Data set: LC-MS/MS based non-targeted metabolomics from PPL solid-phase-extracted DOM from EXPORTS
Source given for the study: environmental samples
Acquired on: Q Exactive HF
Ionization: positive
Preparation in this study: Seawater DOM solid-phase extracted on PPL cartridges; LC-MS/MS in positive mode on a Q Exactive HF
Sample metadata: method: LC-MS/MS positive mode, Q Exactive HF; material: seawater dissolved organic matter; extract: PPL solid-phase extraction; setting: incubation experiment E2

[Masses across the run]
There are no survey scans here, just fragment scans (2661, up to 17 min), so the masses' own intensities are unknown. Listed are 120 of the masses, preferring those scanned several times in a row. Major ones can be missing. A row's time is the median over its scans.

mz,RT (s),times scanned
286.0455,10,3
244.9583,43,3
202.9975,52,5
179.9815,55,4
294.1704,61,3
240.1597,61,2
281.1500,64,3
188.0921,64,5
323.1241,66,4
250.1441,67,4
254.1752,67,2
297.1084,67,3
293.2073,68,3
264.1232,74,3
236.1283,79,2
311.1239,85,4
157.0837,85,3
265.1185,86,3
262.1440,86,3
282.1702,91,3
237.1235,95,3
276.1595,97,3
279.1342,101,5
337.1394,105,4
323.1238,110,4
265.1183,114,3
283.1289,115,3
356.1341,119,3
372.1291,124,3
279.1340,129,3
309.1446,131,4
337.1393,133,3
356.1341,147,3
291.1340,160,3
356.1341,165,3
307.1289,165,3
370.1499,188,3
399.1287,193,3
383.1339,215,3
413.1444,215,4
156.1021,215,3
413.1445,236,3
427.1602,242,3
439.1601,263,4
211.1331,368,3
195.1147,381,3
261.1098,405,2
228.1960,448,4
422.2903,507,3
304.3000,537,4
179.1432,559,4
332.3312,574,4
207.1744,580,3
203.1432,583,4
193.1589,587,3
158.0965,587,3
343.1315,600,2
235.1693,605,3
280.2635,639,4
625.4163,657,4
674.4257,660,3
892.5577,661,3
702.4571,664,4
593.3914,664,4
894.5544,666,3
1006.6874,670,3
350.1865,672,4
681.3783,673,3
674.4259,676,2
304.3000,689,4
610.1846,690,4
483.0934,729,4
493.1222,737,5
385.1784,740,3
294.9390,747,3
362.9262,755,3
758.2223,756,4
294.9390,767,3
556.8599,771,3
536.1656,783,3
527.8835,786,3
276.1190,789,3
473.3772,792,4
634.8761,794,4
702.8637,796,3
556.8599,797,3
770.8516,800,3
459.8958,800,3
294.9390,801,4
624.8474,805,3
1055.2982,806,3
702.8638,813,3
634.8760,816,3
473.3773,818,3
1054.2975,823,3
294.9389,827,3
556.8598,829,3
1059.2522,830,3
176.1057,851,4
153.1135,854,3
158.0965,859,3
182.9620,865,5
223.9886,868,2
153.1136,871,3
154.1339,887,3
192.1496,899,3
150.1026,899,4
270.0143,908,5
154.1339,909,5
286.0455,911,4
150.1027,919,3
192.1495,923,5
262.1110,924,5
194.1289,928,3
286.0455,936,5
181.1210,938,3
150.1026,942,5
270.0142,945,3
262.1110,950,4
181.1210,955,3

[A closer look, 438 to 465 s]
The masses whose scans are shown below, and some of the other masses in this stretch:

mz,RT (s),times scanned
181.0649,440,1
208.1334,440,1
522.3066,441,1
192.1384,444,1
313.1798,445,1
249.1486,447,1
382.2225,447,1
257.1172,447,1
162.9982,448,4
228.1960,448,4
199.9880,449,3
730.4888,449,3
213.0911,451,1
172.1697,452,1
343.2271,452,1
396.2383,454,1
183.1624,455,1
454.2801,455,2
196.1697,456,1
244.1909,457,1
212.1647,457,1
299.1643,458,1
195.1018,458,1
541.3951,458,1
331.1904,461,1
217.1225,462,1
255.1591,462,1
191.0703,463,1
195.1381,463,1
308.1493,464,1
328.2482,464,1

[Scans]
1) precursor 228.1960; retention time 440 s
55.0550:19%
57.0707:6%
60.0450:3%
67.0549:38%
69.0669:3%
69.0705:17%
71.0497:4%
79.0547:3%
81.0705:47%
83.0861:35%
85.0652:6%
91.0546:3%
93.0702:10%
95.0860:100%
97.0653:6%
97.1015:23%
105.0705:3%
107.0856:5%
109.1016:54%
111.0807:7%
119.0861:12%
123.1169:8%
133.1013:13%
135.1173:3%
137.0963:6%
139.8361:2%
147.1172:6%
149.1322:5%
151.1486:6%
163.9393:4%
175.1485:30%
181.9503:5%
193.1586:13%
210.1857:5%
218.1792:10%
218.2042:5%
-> The ion is C13H26NO2+.
Peak assignments: m/z 210.1857 C13H24NO+ (H2O lost) | m/z 193.1586 C13H21O+ (H2O + NH3 lost) | m/z 175.1485 C13H19+ (2 H2O + NH3 lost) | m/z 151.1486 C11H19+ (C2H7NO2 lost) | m/z 149.1322 C11H17+ | m/z 147.1172 C11H15+ | m/z 133.1013 C10H13+ | m/z 123.1169 C9H15+ | m/z 119.0861 C9H11+ | m/z 111.0807 C7H11O+ | m/z 109.1016 C8H13+ | m/z 107.0856 C8H11+ | m/z 97.1015 C7H13+ | m/z 97.0653 C6H9O+ | m/z 95.0860 C7H11+ | m/z 93.0702 C7H9+ | m/z 85.0652 C5H9O+ | m/z 83.0861 C6H11+ | m/z 81.0705 C6H9+ | m/z 71.0497 C4H7O+ | m/z 69.0705 C5H9+ | m/z 67.0549 C5H7+ | m/z 57.0707 C4H9+ | m/z 55.0550 C4H7+

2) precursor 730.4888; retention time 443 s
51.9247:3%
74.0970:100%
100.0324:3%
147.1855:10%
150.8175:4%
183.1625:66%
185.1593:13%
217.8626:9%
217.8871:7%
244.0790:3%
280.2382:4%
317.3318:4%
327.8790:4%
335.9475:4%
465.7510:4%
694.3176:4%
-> By mass alone: 74.0970 C4H12N+. Formula candidates: C42H68NO9+, score 0.17. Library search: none.

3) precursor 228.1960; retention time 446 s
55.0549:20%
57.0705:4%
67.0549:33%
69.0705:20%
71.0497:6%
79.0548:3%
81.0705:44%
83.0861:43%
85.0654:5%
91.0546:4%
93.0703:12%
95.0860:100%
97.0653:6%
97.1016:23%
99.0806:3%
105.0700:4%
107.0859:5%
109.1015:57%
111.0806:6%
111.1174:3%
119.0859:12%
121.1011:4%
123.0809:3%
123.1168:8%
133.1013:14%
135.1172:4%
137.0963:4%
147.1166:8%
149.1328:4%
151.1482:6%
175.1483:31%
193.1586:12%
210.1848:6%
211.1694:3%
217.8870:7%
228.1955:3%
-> The ion is C13H26NO2+. Likely class: Fatty Acyls.
Peak assignments: m/z 228.1955 precursor | m/z 193.1586 C13H21O+ (H2O + NH3 lost) | m/z 175.1483 C13H19+ (2 H2O + NH3 lost) | m/z 151.1482 C11H19+ (C2H7NO2 lost) | m/z 149.1328 C11H17+ | m/z 147.1166 C11H15+ | m/z 133.1013 C10H13+ | m/z 123.1168 C9H15+ | m/z 121.1011 C9H13+ | m/z 119.0859 C9H11+ | m/z 111.0806 C7H11O+ | m/z 109.1015 C8H13+ | m/z 107.0859 C8H11+ | m/z 105.0700 C8H9+ | m/z 97.1016 C7H13+ | m/z 97.0653 C6H9O+ | m/z 95.0860 C7H11+ | m/z 93.0703 C7H9+ | m/z 85.0654 C5H9O+ | m/z 83.0861 C6H11+ | m/z 81.0705 C6H9+ | m/z 71.0497 C4H7O+ | m/z 69.0705 C5H9+ | m/z 67.0549 C5H7+ | m/z 57.0705 C4H9+ | m/z 55.0549 C4H7+

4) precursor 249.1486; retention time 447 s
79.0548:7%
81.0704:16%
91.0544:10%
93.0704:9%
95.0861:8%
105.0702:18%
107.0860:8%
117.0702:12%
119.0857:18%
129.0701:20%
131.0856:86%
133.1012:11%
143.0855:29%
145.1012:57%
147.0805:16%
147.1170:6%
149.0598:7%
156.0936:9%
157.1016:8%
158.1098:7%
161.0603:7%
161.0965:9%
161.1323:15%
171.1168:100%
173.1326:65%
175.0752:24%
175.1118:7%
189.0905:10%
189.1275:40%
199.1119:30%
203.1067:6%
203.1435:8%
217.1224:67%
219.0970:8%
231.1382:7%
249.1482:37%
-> C15H21O3+; most likely C15H20O3 as [M+H]+. No structure assigned.
Peak assignments: m/z 249.1482 precursor | m/z 231.1382 C15H19O2+ (H2O lost) | m/z 217.1224 C14H17O2+ (CH4O lost) | m/z 203.1435 C14H19O+ (CH2O2 lost) | m/z 203.1067 C13H15O2+ (C2H6O lost) | m/z 199.1119 C14H15O+ | m/z 189.1275 C13H17O+ (C2H4O2 lost) | m/z 175.1118 C12H15O+ (C3H6O2 lost) | m/z 175.0752 C11H11O2+ (C4H10O lost) | m/z 173.1326 C13H17+ (C2H4O3 lost) | m/z 171.1168 C13H15+ (C2H6O3 lost) | m/z 161.1323 C12H17+ (C3H4O3 lost) | m/z 161.0965 C11H13O+ (C4H8O2 lost) | m/z 161.0603 C10H9O2+ (C5H12O lost) | m/z 157.1016 C12H13+ (C3H8O3 lost) | m/z 149.0598 C9H9O2+ | m/z 147.1170 C11H15+ | m/z 147.0805 C10H11O+ | m/z 145.1012 C11H13+ | m/z 143.0855 C11H11+ | m/z 133.1012 C10H13+ | m/z 131.0856 C10H11+ | m/z 129.0701 C10H9+ | m/z 119.0857 C9H11+ | m/z 117.0702 C9H9+ | m/z 107.0860 C8H11+ | m/z 105.0702 C8H9+ | m/z 95.0861 C7H11+ | m/z 93.0704 C7H9+ | m/z 91.0544 C7H7+ | m/z 81.0704 C6H9+ | m/z 79.0548 C6H7+

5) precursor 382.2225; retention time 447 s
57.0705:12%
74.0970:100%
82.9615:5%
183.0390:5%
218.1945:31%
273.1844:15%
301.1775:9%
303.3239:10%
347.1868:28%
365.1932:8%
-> Tentative composition C20H32NO6+. A better scan would help confirm this.
Peak assignments: m/z 347.1868 C20H27O5+ (H2O + NH3 lost) | m/z 57.0705 C4H9+

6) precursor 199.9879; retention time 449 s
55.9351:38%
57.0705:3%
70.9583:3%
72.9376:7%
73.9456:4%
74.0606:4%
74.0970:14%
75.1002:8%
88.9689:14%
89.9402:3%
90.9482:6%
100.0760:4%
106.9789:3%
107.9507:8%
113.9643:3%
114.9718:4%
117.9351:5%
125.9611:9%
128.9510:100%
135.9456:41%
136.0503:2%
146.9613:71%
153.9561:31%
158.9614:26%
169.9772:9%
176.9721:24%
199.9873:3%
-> Likely inorganic or metal-containing ion.

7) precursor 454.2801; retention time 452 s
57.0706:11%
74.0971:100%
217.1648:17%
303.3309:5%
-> Tentative composition C24H40NO7+. This ion alone may not settle the call.
Peak assignments: m/z 74.0971 C4H12N+ | m/z 57.0706 C4H9+

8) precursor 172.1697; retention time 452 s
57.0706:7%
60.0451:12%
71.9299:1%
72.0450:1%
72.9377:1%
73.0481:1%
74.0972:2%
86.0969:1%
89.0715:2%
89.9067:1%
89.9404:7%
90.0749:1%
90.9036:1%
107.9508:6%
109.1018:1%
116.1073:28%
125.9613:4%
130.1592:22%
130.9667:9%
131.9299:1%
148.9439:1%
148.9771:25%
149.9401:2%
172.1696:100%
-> Tentatively N,N-Dibutylacetamide, CCCCN(CCCC)C(C)=O (C10H21NO, [M+H]+). Likely class: Carboxylic acids and derivatives.
Structure candidates for C10H21NO [M+H]+, most likely first: N,N-Dibutylacetamide, CCCCN(CCCC)C(C)=O, p=0.67 | not listed, p=0.33
Peak assignments: m/z 172.1696 precursor | m/z 130.1592 C8H20N+ (C2H2O lost) | m/z 116.1073 C6H14NO+ (C4H8 lost) | m/z 74.0972 C4H12N+ (C6H10O lost) | m/z 72.0450 C3H6NO+ | m/z 60.0451 C2H6NO+ | m/z 57.0706 C4H9+

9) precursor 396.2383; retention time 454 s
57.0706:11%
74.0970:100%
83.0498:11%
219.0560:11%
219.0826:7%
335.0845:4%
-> Tentative composition C21H34NO6+. A better scan would help confirm this.
Peak assignments: m/z 83.0498 C5H7O+ | m/z 74.0970 C4H12N+ | m/z 57.0706 C4H9+

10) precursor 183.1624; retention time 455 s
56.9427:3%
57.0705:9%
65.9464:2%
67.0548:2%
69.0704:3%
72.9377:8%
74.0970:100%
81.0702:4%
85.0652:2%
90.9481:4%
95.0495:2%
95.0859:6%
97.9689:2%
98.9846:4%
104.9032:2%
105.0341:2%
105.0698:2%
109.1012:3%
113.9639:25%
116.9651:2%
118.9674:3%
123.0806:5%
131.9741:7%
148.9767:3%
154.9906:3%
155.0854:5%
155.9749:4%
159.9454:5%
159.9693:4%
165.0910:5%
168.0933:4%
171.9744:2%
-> By mass alone: 74.0970 C4H12N+. No confident formula. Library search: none.

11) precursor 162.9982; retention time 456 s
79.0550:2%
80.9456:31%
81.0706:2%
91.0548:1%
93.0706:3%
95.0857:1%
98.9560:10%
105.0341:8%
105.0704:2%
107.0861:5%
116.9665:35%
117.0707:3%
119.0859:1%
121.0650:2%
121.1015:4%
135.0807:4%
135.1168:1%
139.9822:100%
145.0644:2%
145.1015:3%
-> Likely inorganic or metal-containing ion.

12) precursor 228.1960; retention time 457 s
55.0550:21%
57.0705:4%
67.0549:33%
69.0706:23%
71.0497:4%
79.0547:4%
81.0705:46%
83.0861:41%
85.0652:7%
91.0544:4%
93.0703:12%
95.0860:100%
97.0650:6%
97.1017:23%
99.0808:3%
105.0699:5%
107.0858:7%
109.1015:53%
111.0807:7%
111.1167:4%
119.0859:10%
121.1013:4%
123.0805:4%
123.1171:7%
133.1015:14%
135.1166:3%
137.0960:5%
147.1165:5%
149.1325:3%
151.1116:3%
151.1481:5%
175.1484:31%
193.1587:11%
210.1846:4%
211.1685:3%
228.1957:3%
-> The ion is C13H26NO2+. Likely class: Fatty Acyls.
Peak assignments: m/z 228.1957 precursor | m/z 193.1587 C13H21O+ (H2O + NH3 lost) | m/z 175.1484 C13H19+ (2 H2O + NH3 lost) | m/z 151.1481 C11H19+ (C2H7NO2 lost) | m/z 147.1165 C11H15+ | m/z 133.1015 C10H13+ | m/z 123.1171 C9H15+ | m/z 121.1013 C9H13+ | m/z 119.0859 C9H11+ | m/z 111.0807 C7H11O+ | m/z 109.1015 C8H13+ | m/z 107.0858 C8H11+ | m/z 105.0699 C8H9+ | m/z 97.1017 C7H13+ | m/z 97.0650 C6H9O+ | m/z 95.0860 C7H11+ | m/z 93.0703 C7H9+ | m/z 85.0652 C5H9O+ | m/z 83.0861 C6H11+ | m/z 81.0705 C6H9+ | m/z 71.0497 C4H7O+ | m/z 69.0706 C5H9+ | m/z 67.0549 C5H7+ | m/z 57.0705 C4H9+ | m/z 55.0550 C4H7+

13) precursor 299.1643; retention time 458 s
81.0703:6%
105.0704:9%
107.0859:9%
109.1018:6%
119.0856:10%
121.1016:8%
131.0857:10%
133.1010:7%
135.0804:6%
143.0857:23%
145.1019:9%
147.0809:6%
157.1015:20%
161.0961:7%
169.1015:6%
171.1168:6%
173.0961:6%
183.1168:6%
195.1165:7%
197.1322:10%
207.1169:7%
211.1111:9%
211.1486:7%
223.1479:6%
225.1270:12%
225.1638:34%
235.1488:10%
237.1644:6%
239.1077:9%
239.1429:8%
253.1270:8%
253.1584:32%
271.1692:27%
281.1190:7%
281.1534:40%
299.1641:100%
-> The ion is C19H23O3+.
Peak assignments: m/z 299.1641 precursor | m/z 239.1429 C17H19O+ (C2H4O2 lost) | m/z 239.1077 C16H15O2+ (C3H8O lost) | m/z 237.1644 C18H21+ (CH2O3 lost) | m/z 235.1488 C18H19+ (CH2O2 + H2O lost) | m/z 225.1638 C17H21+ (C2H2O3 lost) | m/z 211.1486 C16H19+ (C3H4O3 lost) | m/z 207.1169 C16H15+ (C3H8O3 lost) | m/z 195.1165 C15H15+ | m/z 183.1168 C14H15+ | m/z 173.0961 C12H13O+ | m/z 171.1168 C13H15+ | m/z 169.1015 C13H13+ | m/z 161.0961 C11H13O+ | m/z 157.1015 C12H13+ | m/z 147.0809 C10H11O+ | m/z 145.1019 C11H13+ | m/z 143.0857 C11H11+ | m/z 135.0804 C9H11O+ | m/z 133.1010 C10H13+ | m/z 131.0857 C10H11+ | m/z 121.1016 C9H13+ | m/z 119.0856 C9H11+ | m/z 109.1018 C8H13+ | m/z 107.0859 C8H11+ | m/z 105.0704 C8H9+ | m/z 81.0703 C6H9+

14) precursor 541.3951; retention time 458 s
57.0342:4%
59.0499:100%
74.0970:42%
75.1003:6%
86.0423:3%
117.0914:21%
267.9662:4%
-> Likely PPG (9), CC(O)COC(C)COC(C)COC(C)COC(C)COC(C)COC(C)COC(C)COC(C)CO (C27H56O10, [M+H]+). Likely class: Organooxygen compounds.
Structure candidates for C27H56O10 [M+H]+, most likely first: PPG (9), CC(O)COC(C)COC(C)COC(C)COC(C)COC(C)COC(C)COC(C)COC(C)CO, p=0.72 | not listed, p=0.28
Peak assignments: m/z 117.0914 C6H13O2+ | m/z 59.0499 C3H7O+

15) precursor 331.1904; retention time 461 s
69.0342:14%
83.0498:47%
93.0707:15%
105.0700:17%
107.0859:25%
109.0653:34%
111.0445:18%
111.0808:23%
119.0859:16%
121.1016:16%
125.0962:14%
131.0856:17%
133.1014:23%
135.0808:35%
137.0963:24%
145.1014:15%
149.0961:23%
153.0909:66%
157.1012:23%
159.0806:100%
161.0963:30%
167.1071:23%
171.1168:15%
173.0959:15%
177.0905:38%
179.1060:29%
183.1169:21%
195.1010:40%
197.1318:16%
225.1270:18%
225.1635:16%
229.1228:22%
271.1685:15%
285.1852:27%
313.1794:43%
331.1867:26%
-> The ion is C20H27O4+.
Peak assignments: m/z 285.1852 C19H25O2+ (CH2O2 lost) | m/z 229.1228 C15H17O2+ | m/z 183.1169 C14H15+ | m/z 173.0959 C12H13O+ | m/z 171.1168 C13H15+ | m/z 167.1071 C10H15O2+ | m/z 161.0963 C11H13O+ | m/z 159.0806 C11H11O+ | m/z 157.1012 C12H13+ | m/z 153.0909 C9H13O2+ | m/z 149.0961 C10H13O+ | m/z 145.1014 C11H13+ | m/z 137.0963 C9H13O+ | m/z 135.0808 C9H11O+ | m/z 133.1014 C10H13+ | m/z 131.0856 C10H11+ | m/z 125.0962 C8H13O+ | m/z 121.1016 C9H13+ | m/z 119.0859 C9H11+ | m/z 111.0808 C7H11O+ | m/z 111.0445 C6H7O2+ | m/z 109.0653 C7H9O+ | m/z 107.0859 C8H11+ | m/z 105.0700 C8H9+ | m/z 93.0707 C7H9+ | m/z 83.0498 C5H7O+ | m/z 69.0342 C4H5O+

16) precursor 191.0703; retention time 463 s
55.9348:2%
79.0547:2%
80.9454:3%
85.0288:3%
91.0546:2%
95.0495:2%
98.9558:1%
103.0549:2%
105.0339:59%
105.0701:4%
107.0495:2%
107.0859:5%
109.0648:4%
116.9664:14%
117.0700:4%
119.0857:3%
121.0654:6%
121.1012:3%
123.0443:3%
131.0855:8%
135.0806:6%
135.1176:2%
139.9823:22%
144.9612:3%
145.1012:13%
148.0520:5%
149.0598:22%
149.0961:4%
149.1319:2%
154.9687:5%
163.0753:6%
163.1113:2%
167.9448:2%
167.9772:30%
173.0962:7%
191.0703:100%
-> Tentative composition C11H11O3+. A better scan would help confirm this.
Peak assignments: m/z 191.0703 precursor | m/z 163.0753 C10H11O2+ (CO lost) | m/z 149.0598 C9H9O2+ (C2H2O lost) | m/z 135.0806 C9H11O+ (C2O2 lost) | m/z 123.0443 C7H7O2+ (C4H4O lost) | m/z 121.0654 C8H9O+ (C3H2O2 lost) | m/z 119.0857 C9H11+ (C2O3 lost) | m/z 117.0700 C9H9+ (C2H2O3 lost) | m/z 109.0648 C7H9O+ (C4H2O2 lost) | m/z 107.0859 C8H11+ (C3O3 lost) | m/z 105.0701 C8H9+ (C3H2O3 lost) | m/z 105.0339 C7H5O+ (C4H6O2 lost) | m/z 85.0288 C4H5O2+

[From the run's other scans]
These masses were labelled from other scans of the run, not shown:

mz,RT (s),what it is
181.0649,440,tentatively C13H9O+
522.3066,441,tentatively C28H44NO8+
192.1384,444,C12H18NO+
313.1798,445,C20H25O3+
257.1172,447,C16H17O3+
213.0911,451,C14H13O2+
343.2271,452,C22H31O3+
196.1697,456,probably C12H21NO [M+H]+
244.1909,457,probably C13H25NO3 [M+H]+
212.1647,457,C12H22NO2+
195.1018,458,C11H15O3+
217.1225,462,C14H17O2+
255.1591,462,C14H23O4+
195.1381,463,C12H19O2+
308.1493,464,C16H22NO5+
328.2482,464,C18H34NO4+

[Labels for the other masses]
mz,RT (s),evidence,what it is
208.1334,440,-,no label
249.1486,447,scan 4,probably C15H20O3 [M+H]+
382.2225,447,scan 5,tentatively C20H32NO6+
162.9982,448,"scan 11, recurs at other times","probably an inorganic or metal-containing ion (perhaps background, or a peak's tail)"
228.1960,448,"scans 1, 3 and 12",C13H26NO2+
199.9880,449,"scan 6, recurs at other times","probably an inorganic or metal-containing ion (perhaps background, or a peak's tail)"
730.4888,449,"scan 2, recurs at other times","no label (perhaps background, or a peak's tail)"
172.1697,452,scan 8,"tentatively N,N-Dibutylacetamide, C10H21NO [M+H]+, usually a lab contaminant"
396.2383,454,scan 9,tentatively C21H34NO6+
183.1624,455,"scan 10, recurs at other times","no label (perhaps background, or a peak's tail)"
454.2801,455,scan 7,tentatively C24H40NO7+
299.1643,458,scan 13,C19H23O3+
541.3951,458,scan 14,"likely PPG (9), C27H56O10 [M+H]+, usually a lab contaminant"
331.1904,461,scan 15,C20H27O4+
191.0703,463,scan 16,tentatively C11H11O3+